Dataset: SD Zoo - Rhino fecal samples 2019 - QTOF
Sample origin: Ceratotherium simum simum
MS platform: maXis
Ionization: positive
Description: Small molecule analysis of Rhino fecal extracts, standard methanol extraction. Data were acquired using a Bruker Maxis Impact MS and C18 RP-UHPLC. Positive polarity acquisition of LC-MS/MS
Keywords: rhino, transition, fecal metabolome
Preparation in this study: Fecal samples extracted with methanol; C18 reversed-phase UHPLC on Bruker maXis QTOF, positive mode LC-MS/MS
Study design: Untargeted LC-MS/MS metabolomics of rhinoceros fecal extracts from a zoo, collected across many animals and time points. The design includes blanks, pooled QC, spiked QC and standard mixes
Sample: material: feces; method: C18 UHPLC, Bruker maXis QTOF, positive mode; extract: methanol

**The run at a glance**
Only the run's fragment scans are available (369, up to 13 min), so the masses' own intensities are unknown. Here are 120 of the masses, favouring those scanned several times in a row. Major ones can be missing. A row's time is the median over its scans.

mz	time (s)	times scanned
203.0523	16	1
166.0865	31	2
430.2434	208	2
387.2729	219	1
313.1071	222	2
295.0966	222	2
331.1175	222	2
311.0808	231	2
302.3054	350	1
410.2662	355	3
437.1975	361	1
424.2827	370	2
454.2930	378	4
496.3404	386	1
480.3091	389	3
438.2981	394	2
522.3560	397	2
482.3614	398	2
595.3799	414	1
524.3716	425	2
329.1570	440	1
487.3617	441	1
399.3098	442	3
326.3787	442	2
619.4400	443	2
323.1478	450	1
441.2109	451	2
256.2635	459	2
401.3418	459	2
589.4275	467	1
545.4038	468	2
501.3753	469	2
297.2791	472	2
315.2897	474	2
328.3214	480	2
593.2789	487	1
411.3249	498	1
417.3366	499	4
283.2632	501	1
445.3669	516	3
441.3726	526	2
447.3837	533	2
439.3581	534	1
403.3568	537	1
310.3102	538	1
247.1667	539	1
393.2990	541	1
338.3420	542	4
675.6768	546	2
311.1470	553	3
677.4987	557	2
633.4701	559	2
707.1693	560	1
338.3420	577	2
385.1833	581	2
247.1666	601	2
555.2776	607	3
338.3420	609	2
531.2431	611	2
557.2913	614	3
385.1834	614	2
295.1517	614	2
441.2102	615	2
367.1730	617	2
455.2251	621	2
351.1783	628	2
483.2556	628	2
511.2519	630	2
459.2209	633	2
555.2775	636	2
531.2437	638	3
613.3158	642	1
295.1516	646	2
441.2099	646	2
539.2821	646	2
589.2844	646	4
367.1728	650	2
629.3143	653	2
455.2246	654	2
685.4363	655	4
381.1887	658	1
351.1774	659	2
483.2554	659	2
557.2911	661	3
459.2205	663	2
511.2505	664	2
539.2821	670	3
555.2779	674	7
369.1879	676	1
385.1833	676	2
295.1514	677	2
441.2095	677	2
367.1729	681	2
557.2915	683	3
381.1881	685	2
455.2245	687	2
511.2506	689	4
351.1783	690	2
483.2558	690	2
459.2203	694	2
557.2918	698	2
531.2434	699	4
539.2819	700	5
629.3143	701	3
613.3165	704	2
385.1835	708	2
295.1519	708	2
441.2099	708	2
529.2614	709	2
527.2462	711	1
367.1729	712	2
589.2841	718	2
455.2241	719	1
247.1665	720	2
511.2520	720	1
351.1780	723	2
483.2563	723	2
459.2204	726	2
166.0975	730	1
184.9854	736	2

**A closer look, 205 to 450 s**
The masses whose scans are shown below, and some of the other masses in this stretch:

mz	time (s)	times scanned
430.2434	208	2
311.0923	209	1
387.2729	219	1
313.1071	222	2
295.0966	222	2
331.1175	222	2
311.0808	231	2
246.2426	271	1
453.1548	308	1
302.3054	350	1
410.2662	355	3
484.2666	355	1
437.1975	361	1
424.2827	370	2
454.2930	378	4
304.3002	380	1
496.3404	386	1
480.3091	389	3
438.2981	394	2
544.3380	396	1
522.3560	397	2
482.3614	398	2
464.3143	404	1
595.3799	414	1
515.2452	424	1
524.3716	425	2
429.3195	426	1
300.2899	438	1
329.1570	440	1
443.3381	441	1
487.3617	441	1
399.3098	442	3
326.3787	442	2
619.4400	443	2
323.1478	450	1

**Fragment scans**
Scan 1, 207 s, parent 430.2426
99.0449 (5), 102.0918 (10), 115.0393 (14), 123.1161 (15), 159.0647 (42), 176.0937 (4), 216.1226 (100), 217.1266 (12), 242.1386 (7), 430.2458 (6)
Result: Likely COC(=O)CCC(=O)OCCN1C(C)(C)CC(OC(=O)CCC(=O)OC)CC1(C)C (C21H35NO8, [M+H]+). Estimated probability 0.78. Class: Carboxylic acids and derivatives.
Annotated peaks:
  99.0449 C5H7O2+
  102.0918 C5H12NO+
  115.0393 C5H7O3+
  123.1161 C9H15+
  159.0647 C7H11O4+
  216.1226 C10H18NO4+
  242.1386 C12H20NO4+
  430.2458 C21H36NO8+ (precursor)
Possible structures for C21H35NO8 [M+H]+ (probability):
  COC(=O)CCC(=O)OCCN1C(C)(C)CC(OC(=O)CCC(=O)OC)CC1(C)C: 0.78
  not listed: 0.22

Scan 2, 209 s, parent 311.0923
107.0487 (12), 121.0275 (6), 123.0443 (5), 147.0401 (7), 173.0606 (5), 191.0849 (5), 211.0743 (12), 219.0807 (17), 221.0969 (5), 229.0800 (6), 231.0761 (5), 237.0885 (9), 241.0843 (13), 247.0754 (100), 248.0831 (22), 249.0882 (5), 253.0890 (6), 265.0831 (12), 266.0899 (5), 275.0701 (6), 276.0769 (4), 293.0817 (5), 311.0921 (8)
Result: C18H15O5+; most likely C18H14O5 as [M+H]+. No structure assigned. Estimated probability 0.86.
Annotated peaks:
  107.0487 C7H7O+
  121.0275 C7H5O2+
  173.0606 C11H9O2+
  191.0849 C15H11+
  219.0807 C16H11O+
  221.0969 C16H13O+
  247.0754 C17H11O2+
  248.0831 C17H12O2+•
  275.0701 C18H11O3+
  293.0817 C18H13O4+
  311.0921 C18H15O5+ (precursor)

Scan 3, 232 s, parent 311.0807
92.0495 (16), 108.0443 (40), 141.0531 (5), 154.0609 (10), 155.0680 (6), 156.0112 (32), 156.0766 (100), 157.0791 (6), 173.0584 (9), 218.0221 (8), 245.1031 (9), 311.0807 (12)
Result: Likely Sulfadimethoxine, COc1cc(NS(=O)(=O)c2ccc(N)cc2)nc(OC)n1 (C12H14N4O4S, [M+H]+). Estimated probability 0.79. Class: Benzene and substituted derivatives.
Annotated peaks:
  92.0495 C6H6N+
  108.0443 C6H6NO+
  154.0609 C6H8N3O2+
  156.0112 C6H6NO2S+
  156.0766 C6H10N3O2+
  218.0221 C6H8N3O4S+
  245.1031 C12H13N4O2+
  311.0807 C12H15N4O4S+ (precursor)
Possible structures for C12H14N4O4S [M+H]+ (probability):
  Sulfadimethoxine, COc1cc(NS(=O)(=O)c2ccc(N)cc2)nc(OC)n1: 0.79
  sulphamoprine, COc1cc(OC)nc(NS(=O)(=O)c2ccc(N)cc2)n1: 0.09
  Sulfadoxine, COc1ncnc(NS(=O)(=O)c2ccc(N)cc2)c1OC: 0.05
  not listed: 0.07

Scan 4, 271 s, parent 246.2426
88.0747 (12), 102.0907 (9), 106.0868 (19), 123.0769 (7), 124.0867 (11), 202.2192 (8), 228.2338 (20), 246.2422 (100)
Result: Ion formula C14H32NO2+; adduct and structure open. A better scan would help confirm this.

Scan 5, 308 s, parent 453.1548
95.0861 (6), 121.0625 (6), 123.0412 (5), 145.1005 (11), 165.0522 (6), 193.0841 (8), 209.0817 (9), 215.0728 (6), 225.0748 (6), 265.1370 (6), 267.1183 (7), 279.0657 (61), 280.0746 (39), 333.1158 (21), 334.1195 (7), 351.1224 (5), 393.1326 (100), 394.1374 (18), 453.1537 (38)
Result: C25H25O8+; most likely C25H24O8 as [M+H]+. No structure assigned. Estimated probability 0.71. Class: Flavonoids.
Annotated peaks:
  95.0861 C7H11+
  145.1005 C11H13+
  225.0748 C11H13O5+
  279.0657 C17H11O4+
  351.1224 C21H19O5+
  393.1326 C23H21O6+
  453.1537 C25H25O8+ (precursor)

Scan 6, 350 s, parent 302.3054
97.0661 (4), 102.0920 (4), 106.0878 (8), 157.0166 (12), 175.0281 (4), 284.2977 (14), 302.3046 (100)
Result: Ion formula C18H40NO2+; adduct and structure open. A better scan would help confirm this.

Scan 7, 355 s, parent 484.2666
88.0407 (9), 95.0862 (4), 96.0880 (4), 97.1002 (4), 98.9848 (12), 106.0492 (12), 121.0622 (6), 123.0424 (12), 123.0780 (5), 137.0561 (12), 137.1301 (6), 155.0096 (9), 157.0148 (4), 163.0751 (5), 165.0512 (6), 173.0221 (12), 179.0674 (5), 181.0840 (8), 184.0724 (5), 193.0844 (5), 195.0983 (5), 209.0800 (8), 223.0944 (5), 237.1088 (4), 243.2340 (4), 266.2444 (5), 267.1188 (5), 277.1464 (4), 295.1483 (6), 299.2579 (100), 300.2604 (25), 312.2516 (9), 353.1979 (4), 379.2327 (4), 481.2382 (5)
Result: Tentatively the lipid LPS 15:0 (C21H42NO9P, [M+H]+). A better scan would help confirm this. Estimated probability 0.57.
Annotated peaks:
  95.0862 C7H11+
  97.1002 C7H13+
  98.9848 H4O4P+
  106.0492 C3H8NO3+
  155.0096 C3H8O5P+
  163.0751 C10H11O2+
  184.0724 C5H15NO4P+
  299.2579 C18H35O3+

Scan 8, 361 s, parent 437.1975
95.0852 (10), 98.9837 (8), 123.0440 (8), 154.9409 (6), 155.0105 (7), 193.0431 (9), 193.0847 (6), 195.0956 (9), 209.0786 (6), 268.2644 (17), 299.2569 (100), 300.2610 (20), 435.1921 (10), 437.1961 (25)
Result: Fragments with one fitting formula: 95.0852 C7H11+. No formula scored well. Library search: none.

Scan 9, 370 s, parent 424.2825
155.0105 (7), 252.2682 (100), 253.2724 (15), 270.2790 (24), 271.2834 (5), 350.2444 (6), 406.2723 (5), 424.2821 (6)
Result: C20H43NO6P+; most likely C20H42NO6P as [M+H]+. No structure assigned. Estimated probability 0.89. Class: Glycerophospholipids.
Annotated peaks:
  155.0105 C3H8O5P+
  252.2682 C17H34N+
  270.2790 C17H36NO+
  350.2444 C17H37NO4P+
  406.2723 C20H41NO5P+
  424.2821 C20H43NO6P+ (precursor)

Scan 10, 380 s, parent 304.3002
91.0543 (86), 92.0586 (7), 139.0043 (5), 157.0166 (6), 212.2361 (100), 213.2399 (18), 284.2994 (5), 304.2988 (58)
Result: Ion formula C21H38N+; adduct and structure open. A better scan would help confirm this.

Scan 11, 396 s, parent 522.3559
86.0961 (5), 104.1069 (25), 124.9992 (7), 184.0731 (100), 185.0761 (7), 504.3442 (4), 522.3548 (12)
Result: Level 3: LPC 18:1 | C26H52NO7P | [M+H]+. The chain is known only by its carbons and double bonds.
Annotated peaks:
  86.0961 C5H12N+
  104.1069 C5H14NO+
  124.9992 C2H6O4P+
  184.0731 C5H15NO4P+
  504.3442 C26H51NO6P+
  522.3548 C26H53NO7P+ (precursor)

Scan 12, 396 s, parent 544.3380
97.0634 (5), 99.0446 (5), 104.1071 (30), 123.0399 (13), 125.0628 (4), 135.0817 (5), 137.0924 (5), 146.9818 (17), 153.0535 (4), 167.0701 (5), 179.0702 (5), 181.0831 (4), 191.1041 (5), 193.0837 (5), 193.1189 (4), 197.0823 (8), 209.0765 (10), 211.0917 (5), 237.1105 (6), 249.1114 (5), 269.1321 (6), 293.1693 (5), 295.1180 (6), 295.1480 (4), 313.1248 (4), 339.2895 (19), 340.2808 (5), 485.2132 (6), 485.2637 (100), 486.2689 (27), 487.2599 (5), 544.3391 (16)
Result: Comes out with scan 11, and the two masses fit one molecule, C26H52NO7P, as [M+H]+ there and [M+Na]+ here. Tentatively the lipid LPC 18:1 (C26H52NO7P, [M+Na]+). Estimated probability 0.63.
Annotated peaks:
  99.0446 C5H7O2+
  104.1071 C5H14NO+
  146.9818 C2H5NaO4P+
  167.0701 C9H11O3+
  191.1041 C10H16NaO2+
  193.1189 C10H18NaO2+
  249.1114 C14H17O4+
  339.2895 C21H39O3+
  485.2637 C23H43NaO7P+
  544.3391 C26H52NNaO7P+ (precursor)

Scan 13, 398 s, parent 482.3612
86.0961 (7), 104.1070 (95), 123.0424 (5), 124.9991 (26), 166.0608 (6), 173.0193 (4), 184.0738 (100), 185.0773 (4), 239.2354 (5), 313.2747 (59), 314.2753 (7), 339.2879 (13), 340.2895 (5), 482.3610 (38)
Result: Probably LPC O-16:0, C24H52NO6P, as [M+H]+. Estimated probability 0.72.
Annotated peaks:
  86.0961 C5H12N+
  104.1070 C5H14NO+
  124.9991 C2H6O4P+
  184.0738 C5H15NO4P+
  313.2747 C19H37O3+
  482.3610 C24H53NO6P+ (precursor)

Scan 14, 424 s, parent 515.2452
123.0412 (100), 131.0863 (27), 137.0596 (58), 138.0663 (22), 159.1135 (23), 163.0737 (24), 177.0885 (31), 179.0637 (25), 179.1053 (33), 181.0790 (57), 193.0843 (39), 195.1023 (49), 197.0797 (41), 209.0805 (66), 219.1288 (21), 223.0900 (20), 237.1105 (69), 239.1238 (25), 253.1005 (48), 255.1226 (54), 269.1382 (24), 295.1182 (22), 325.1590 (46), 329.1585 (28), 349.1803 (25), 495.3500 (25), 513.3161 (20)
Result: Tentative composition C23H40NaO11+. A better scan would help confirm this. Estimated probability 0.66.
Annotated peaks:
  131.0863 C10H11+
  163.0737 C8H12NaO2+
  253.1005 C20H13+
  269.1382 C14H21O5+
  329.1585 C16H25O7+

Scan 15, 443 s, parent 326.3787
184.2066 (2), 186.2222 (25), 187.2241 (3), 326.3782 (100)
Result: Likely Didecyl-dimethylammonium, CCCCCCCCCC[N+](C)(C)CCCCCCCCCC or a close isomer (C22H48N, [M]+). Estimated probability 0.88. Class: Organonitrogen compounds. A better scan would help confirm this.
Annotated peaks:
  184.2066 C12H26N+
  186.2222 C12H28N+
  326.3782 C22H48N+ (precursor)
Possible structures for C22H48N [M]+ (probability):
  Didecyl-dimethylammonium, CCCCCCCCCC[N+](C)(C)CCCCCCCCCC: 0.39
  not listed: 0.61

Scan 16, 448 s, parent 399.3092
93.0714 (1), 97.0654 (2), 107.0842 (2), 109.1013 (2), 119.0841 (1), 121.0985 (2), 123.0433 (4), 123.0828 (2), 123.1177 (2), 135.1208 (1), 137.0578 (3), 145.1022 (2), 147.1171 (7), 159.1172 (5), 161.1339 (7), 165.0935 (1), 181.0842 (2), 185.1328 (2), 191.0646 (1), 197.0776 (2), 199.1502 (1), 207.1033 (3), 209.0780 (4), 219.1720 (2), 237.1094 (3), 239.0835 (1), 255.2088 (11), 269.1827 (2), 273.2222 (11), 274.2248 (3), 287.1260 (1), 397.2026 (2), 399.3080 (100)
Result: Fragments with one fitting formula: 159.1172 C12H15+, 147.1171 C11H15+, 109.1013 C8H13+. No formula scored well. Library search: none.

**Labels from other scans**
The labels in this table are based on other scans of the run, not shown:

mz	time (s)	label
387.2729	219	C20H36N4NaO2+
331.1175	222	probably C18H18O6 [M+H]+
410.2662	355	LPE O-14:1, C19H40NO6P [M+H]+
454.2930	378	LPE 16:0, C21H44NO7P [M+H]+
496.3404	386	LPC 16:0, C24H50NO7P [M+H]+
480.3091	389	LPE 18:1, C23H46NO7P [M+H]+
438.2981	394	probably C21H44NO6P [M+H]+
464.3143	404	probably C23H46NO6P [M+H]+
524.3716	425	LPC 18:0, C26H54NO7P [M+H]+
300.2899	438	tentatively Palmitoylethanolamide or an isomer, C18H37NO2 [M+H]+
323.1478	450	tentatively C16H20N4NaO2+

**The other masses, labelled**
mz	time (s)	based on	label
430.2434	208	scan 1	likely COC(=O)CCC(=O)OCCN1C(C)(C)CC(OC(=O)CCC(=O)OC)CC1(C)C, C21H35NO8 [M+H]+, usually a lab contaminant
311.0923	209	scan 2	probably C18H14O5 [M+H]+
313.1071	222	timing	probably [M+H-H2O]+ of the molecule that gives 331.1175 (C18H18O6)
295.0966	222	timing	probably [M+H-2H2O]+ of the molecule that gives 331.1175 (C18H18O6)
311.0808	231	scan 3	likely Sulfadimethoxine, C12H14N4O4S [M+H]+, often an added standard
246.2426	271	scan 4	probably C14H32NO2+
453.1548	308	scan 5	probably C25H24O8 [M+H]+
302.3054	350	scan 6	probably C18H40NO2+
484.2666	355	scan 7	tentatively LPS 15:0, C21H42NO9P [M+H]+
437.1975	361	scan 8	unlabelled
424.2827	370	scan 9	probably C20H42NO6P [M+H]+
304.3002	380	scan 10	probably C21H38N+
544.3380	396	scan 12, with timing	probably [M+Na]+ of the molecule that gives 522.3560 (LPC 18:1)
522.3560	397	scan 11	LPC 18:1, C26H52NO7P [M+H]+
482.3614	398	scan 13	likely LPC O-16:0, C24H52NO6P [M+H]+
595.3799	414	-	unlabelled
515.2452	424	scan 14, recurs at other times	tentatively C23H40NaO11+ (perhaps background, or a peak's tail)
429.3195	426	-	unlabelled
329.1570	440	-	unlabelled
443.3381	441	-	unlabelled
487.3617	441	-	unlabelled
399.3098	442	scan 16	unlabelled
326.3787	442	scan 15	likely Didecyl-dimethylammonium or an isomer, C22H48N [M]+, usually a lab contaminant
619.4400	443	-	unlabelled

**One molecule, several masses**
- At 222 s, 3 masses probably come from one molecule, C18H18O6: 331.1175 [M+H]+, 313.1071 [M+H-H2O]+ and 295.0966 [M+H-2H2O]+.
- At 397 s, 2 masses probably come from one molecule, LPC 18:1 (C26H52NO7P): 522.3560 [M+H]+ and 544.3380 [M+Na]+.